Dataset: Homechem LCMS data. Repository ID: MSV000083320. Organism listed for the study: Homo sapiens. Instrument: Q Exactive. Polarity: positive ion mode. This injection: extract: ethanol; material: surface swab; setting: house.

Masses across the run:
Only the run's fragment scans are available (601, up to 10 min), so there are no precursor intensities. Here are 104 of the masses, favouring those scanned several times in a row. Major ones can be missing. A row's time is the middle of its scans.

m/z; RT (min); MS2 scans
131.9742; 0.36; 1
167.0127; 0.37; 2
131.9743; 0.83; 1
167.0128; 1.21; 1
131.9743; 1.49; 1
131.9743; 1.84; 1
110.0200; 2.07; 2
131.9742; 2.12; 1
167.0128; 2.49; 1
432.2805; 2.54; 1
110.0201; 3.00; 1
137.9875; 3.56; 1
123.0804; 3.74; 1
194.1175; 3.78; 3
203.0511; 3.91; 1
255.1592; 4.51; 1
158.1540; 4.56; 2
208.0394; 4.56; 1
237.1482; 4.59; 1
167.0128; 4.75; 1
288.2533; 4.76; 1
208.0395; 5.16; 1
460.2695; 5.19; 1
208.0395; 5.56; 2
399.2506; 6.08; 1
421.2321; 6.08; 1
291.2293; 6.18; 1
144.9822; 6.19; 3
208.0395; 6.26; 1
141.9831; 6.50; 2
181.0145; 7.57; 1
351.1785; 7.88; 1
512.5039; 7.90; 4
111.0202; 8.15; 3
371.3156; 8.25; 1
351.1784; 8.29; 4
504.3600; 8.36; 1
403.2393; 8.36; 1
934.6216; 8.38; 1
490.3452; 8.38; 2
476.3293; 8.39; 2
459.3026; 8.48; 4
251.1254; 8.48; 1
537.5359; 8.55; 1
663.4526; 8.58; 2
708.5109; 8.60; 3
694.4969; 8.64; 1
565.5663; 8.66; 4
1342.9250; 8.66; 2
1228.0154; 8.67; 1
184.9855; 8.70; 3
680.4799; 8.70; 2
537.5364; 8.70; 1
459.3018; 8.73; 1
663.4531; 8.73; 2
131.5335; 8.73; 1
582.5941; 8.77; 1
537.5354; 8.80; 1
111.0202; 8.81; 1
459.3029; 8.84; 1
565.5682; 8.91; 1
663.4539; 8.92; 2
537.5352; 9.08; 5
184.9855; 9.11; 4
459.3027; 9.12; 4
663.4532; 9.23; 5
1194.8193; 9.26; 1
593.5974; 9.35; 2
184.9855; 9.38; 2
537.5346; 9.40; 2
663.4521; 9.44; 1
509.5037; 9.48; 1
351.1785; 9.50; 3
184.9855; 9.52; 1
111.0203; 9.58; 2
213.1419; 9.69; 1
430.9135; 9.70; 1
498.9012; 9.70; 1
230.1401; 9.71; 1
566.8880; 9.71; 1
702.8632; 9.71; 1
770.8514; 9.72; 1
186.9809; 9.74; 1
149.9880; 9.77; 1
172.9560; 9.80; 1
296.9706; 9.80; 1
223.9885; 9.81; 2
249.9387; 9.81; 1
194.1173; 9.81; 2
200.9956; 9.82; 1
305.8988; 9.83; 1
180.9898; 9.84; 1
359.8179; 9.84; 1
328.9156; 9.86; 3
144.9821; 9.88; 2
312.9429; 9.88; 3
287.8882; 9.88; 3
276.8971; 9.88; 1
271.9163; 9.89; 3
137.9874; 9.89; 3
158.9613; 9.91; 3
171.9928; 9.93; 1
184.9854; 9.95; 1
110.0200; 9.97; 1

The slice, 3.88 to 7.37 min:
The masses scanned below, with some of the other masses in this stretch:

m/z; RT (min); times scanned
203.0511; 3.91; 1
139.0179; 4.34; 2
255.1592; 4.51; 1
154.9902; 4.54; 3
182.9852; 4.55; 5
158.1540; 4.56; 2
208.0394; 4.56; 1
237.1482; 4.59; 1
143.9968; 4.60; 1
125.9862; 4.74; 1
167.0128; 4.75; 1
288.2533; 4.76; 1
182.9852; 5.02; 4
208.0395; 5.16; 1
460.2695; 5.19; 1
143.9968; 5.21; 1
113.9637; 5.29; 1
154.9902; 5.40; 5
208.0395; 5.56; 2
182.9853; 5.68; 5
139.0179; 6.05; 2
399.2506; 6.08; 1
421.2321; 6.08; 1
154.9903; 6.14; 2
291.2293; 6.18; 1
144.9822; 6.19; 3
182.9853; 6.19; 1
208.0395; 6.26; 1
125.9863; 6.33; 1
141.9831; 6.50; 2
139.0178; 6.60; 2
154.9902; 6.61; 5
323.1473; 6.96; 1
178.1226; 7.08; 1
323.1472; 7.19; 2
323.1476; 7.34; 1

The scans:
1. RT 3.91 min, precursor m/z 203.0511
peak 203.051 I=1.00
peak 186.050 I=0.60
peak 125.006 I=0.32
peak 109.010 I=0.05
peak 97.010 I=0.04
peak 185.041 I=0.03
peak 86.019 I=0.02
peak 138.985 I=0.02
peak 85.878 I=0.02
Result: Level 2: Diphenylsulfoxide | C12H10OS | [M+H]+ | O=S(c1ccccc1)c1ccccc1 Stereochemistry is not determined. Class: Benzenoids > Benzene and substituted derivatives.
Peaks: 203.051 C12H11OS+ precursor | 186.050 C12H10S+• | 185.041 C12H9S+ | 125.006 C6H5OS+ (piece *S(=O)c1ccccc1) | 109.010 C6H5S+ | 97.010 C5H5S+

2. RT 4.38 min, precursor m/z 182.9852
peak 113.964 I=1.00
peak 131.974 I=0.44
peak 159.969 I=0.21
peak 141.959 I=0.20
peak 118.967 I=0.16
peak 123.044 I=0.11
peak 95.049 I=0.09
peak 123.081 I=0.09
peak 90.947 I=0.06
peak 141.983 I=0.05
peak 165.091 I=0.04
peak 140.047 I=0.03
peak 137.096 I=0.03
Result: Reads as iron adduct ion (FeC5H7N2O2+). A better scan would help confirm this.

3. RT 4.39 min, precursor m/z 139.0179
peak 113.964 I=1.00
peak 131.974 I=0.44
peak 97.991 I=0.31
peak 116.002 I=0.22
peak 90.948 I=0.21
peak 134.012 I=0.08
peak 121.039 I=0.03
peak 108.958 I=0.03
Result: Reads as inorganic or metal-containing ion. A better scan would help confirm this.

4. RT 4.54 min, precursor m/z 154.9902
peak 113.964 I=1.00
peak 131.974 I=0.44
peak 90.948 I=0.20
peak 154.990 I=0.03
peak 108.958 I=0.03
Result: Reads as inorganic or metal-containing ion.

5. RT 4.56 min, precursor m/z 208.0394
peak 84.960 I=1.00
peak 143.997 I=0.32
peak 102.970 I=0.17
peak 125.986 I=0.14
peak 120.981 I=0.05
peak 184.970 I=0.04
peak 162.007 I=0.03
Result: Reads as calcium adduct ion (CaC7H10N3O2+).

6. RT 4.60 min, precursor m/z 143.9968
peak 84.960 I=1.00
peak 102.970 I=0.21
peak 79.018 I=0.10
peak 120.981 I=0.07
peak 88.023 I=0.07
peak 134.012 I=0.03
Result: Reads as calcium adduct ion (CaC3H6NO3+).

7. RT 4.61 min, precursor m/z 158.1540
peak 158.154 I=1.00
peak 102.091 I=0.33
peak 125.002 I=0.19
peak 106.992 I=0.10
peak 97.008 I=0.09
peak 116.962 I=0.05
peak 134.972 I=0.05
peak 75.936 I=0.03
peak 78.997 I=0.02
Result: Likely formula C9H19NO ([M+H]+, ion C9H20NO+).

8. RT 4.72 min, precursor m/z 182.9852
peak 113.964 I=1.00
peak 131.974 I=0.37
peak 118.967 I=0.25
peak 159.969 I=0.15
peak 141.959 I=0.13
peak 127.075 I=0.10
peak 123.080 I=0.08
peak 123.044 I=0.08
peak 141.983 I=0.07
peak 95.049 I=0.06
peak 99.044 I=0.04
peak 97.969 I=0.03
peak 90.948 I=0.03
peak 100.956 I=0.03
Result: Reads as inorganic or metal-containing ion.

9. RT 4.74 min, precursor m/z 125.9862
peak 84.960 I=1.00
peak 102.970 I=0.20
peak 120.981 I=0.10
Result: Reads as calcium adduct ion (CaC3H4NO2+).

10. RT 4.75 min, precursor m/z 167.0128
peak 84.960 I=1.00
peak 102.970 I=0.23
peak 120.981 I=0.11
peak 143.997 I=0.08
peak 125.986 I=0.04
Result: Reads as inorganic or metal-containing ion.

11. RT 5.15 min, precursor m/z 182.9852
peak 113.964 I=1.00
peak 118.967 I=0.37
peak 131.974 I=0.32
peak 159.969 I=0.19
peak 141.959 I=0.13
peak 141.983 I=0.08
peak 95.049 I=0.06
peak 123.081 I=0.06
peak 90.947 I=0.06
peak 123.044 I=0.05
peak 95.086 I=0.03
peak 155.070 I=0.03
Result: Reads as inorganic or metal-containing ion. A better scan would help confirm this.

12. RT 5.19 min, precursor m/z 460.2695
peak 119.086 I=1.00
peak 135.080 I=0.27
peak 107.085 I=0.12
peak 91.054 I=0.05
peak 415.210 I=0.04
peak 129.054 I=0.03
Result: Ion formula probably C26H38NO6+. A better scan would help confirm this.
Peaks: 415.210 C24H31O6+ | 135.080 C9H11O+ | 119.086 C9H11+ | 107.085 C8H11+ | 91.054 C7H7+

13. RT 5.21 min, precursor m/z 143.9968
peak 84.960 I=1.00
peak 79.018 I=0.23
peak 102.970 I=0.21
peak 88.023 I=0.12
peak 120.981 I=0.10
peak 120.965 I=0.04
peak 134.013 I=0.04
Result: Reads as calcium adduct ion (CaC3H6NO3+).

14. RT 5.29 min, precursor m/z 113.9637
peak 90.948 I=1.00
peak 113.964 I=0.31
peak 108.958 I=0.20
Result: Reads as inorganic or metal-containing ion. A better scan would help confirm this.

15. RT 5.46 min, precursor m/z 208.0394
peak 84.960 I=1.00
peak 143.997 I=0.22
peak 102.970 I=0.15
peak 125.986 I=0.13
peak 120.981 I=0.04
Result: Reads as calcium adduct ion (CaC7H10N3O2+).

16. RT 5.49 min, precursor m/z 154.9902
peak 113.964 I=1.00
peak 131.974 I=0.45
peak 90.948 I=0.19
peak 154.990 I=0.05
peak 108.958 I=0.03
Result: Reads as inorganic or metal-containing ion.

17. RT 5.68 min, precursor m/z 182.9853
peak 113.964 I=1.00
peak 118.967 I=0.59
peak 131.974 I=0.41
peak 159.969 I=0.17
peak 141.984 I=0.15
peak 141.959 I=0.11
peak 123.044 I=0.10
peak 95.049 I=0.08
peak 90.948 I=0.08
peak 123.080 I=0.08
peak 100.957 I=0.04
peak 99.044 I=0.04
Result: Reads as inorganic or metal-containing ion.

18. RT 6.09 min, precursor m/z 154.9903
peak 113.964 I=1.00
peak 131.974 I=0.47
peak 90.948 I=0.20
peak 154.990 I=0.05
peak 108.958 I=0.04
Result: Reads as inorganic or metal-containing ion.

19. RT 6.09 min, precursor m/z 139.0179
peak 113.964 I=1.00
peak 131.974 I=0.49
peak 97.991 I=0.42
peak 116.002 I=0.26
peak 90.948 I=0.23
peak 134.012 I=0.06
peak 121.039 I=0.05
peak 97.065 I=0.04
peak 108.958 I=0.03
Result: Reads as inorganic or metal-containing ion. A better scan would help confirm this.

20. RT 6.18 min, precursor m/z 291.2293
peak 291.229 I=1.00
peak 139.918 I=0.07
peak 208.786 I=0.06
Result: The ion is C17H32NaO2+. Another ion of the same compound would help confirm this.

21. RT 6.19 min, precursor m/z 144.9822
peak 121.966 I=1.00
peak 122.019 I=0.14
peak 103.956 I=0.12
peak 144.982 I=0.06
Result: Reads as inorganic or metal-containing ion.

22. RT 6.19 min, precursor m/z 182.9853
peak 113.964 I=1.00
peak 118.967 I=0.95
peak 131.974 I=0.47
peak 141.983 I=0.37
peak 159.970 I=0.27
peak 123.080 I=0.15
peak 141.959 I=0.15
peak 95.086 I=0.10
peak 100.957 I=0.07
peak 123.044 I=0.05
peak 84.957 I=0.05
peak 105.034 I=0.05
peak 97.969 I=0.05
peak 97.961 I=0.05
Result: Reads as inorganic or metal-containing ion.

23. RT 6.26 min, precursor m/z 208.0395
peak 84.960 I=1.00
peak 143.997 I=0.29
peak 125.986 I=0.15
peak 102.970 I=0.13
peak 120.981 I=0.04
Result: Reads as calcium adduct ion (CaC7H10N3O2+).

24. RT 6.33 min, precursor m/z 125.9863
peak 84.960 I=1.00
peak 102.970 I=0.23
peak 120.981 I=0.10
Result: Reads as calcium adduct ion (CaC3H4NO2+).

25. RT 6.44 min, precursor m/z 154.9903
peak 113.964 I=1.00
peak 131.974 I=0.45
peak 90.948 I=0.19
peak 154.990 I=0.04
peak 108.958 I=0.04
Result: Reads as inorganic or metal-containing ion.

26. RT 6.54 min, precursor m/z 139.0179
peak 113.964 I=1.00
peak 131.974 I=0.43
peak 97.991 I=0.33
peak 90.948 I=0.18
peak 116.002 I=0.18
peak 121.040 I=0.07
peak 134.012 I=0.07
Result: Reads as inorganic or metal-containing ion. A better scan would help confirm this.

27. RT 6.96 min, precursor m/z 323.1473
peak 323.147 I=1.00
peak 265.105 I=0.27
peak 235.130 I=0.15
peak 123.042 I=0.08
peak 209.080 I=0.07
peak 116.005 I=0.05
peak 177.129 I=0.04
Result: Likely formula C15H24O6 ([M+Na]+, ion C15H24NaO6+).
Peaks: 323.147 C15H24NaO6+ precursor | 265.105 C12H18NaO5+ | 235.130 C12H20NaO3+ | 209.080 C11H13O4+ | 123.042 C5H8NaO2+

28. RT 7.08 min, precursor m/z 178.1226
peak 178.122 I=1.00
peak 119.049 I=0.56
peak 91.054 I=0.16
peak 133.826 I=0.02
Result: The ion is C11H16NO+.
Peaks: 178.122 C11H16NO+ precursor | 119.049 C8H7O+ | 91.054 C7H7+

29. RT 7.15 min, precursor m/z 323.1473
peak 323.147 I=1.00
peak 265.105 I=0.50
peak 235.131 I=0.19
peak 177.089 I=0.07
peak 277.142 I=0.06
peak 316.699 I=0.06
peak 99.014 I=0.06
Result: Likely formula C15H24O6 ([M+Na]+, ion C15H24NaO6+).
Peaks: 323.147 C15H24NaO6+ precursor | 277.142 C14H22NaO4+ | 265.105 C12H18NaO5+ | 235.131 C12H20NaO3+ | 177.089 C9H14NaO2+

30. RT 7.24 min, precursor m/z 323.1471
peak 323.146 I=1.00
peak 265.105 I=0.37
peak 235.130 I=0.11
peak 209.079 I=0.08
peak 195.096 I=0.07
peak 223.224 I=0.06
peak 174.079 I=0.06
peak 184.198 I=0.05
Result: Likely formula C15H24O6 ([M+Na]+, ion C15H24NaO6+).
Peaks: 323.146 C15H24NaO6+ precursor | 265.105 C12H18NaO5+ | 235.130 C12H20NaO3+ | 209.079 C9H14NaO4+

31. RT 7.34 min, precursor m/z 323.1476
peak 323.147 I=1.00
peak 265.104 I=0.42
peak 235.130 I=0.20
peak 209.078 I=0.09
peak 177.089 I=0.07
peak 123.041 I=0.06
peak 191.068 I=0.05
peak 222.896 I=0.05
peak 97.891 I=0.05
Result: Likely formula C15H24O6 ([M+Na]+, ion C15H24NaO6+).
Peaks: 323.147 C15H24NaO6+ precursor | 265.104 C12H18NaO5+ | 235.130 C12H20NaO3+ | 209.078 C9H14NaO4+ | 191.068 C9H12NaO3+ | 177.089 C9H14NaO2+ | 123.041 C5H8NaO2+

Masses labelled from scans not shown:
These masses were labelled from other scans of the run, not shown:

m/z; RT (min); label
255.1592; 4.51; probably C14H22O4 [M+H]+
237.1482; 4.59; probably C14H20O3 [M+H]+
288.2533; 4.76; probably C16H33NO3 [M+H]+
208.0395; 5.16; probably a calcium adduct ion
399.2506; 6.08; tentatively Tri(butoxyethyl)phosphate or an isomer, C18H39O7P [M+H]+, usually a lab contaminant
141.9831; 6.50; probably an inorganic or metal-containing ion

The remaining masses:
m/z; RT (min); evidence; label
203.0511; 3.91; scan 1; putatively Diphenylsulfoxide, C12H10OS [M+H]+, usually a lab contaminant
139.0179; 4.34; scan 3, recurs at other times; probably an inorganic or metal-containing ion (perhaps background, or a peak's tail)
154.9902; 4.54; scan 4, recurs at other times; probably an inorganic or metal-containing ion (perhaps background, or a peak's tail)
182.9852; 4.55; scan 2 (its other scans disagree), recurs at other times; probably an iron adduct ion (perhaps background, or a peak's tail)
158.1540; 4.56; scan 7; probably C9H19NO [M+H]+
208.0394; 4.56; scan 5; probably a calcium adduct ion
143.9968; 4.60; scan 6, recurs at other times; probably a calcium adduct ion (perhaps background, or a peak's tail)
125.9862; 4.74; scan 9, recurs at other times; probably a calcium adduct ion (perhaps background, or a peak's tail)
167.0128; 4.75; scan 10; probably an inorganic or metal-containing ion
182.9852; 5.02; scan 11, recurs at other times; probably an inorganic or metal-containing ion (perhaps background, or a peak's tail)
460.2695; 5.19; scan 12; tentatively C26H38NO6+
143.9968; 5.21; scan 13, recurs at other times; probably a calcium adduct ion (perhaps background, or a peak's tail)
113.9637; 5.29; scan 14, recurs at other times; probably an inorganic or metal-containing ion (perhaps background, or a peak's tail)
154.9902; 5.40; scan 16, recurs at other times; probably an inorganic or metal-containing ion (perhaps background, or a peak's tail)
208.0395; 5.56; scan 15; probably a calcium adduct ion
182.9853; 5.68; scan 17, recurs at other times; probably an inorganic or metal-containing ion (perhaps background, or a peak's tail)
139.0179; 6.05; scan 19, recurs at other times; probably an inorganic or metal-containing ion (perhaps background, or a peak's tail)
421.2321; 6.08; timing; probably [M+Na]+ of the molecule that gives 399.2506 (tentatively Tri(butoxyethyl)phosphate or an isomer), usually a lab contaminant
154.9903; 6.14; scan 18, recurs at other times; probably an inorganic or metal-containing ion (perhaps background, or a peak's tail)
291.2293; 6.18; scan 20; probably C17H32NaO2+
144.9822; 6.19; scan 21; probably an inorganic or metal-containing ion
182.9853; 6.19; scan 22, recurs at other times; probably an inorganic or metal-containing ion (perhaps background, or a peak's tail)
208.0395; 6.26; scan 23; probably a calcium adduct ion
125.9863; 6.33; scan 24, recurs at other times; probably a calcium adduct ion (perhaps background, or a peak's tail)
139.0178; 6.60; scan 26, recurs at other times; probably an inorganic or metal-containing ion (perhaps background, or a peak's tail)
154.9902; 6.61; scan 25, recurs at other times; probably an inorganic or metal-containing ion (perhaps background, or a peak's tail)
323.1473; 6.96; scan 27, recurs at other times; probably C15H24O6 [M+Na]+ (perhaps background, or a peak's tail)
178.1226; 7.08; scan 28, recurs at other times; C11H16NO+ (perhaps background, or a peak's tail)
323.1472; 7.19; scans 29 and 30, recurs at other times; probably C15H24O6 [M+Na]+ (perhaps background, or a peak's tail)
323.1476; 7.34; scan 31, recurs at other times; probably C15H24O6 [M+Na]+ (perhaps background, or a peak's tail)

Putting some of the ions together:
- At 6.08 min, 2 masses probably come from one molecule, tentatively Tri(butoxyethyl)phosphate or an isomer (C18H39O7P), usually a lab contaminant: 399.2506 [M+H]+ and 421.2321 [M+Na]+.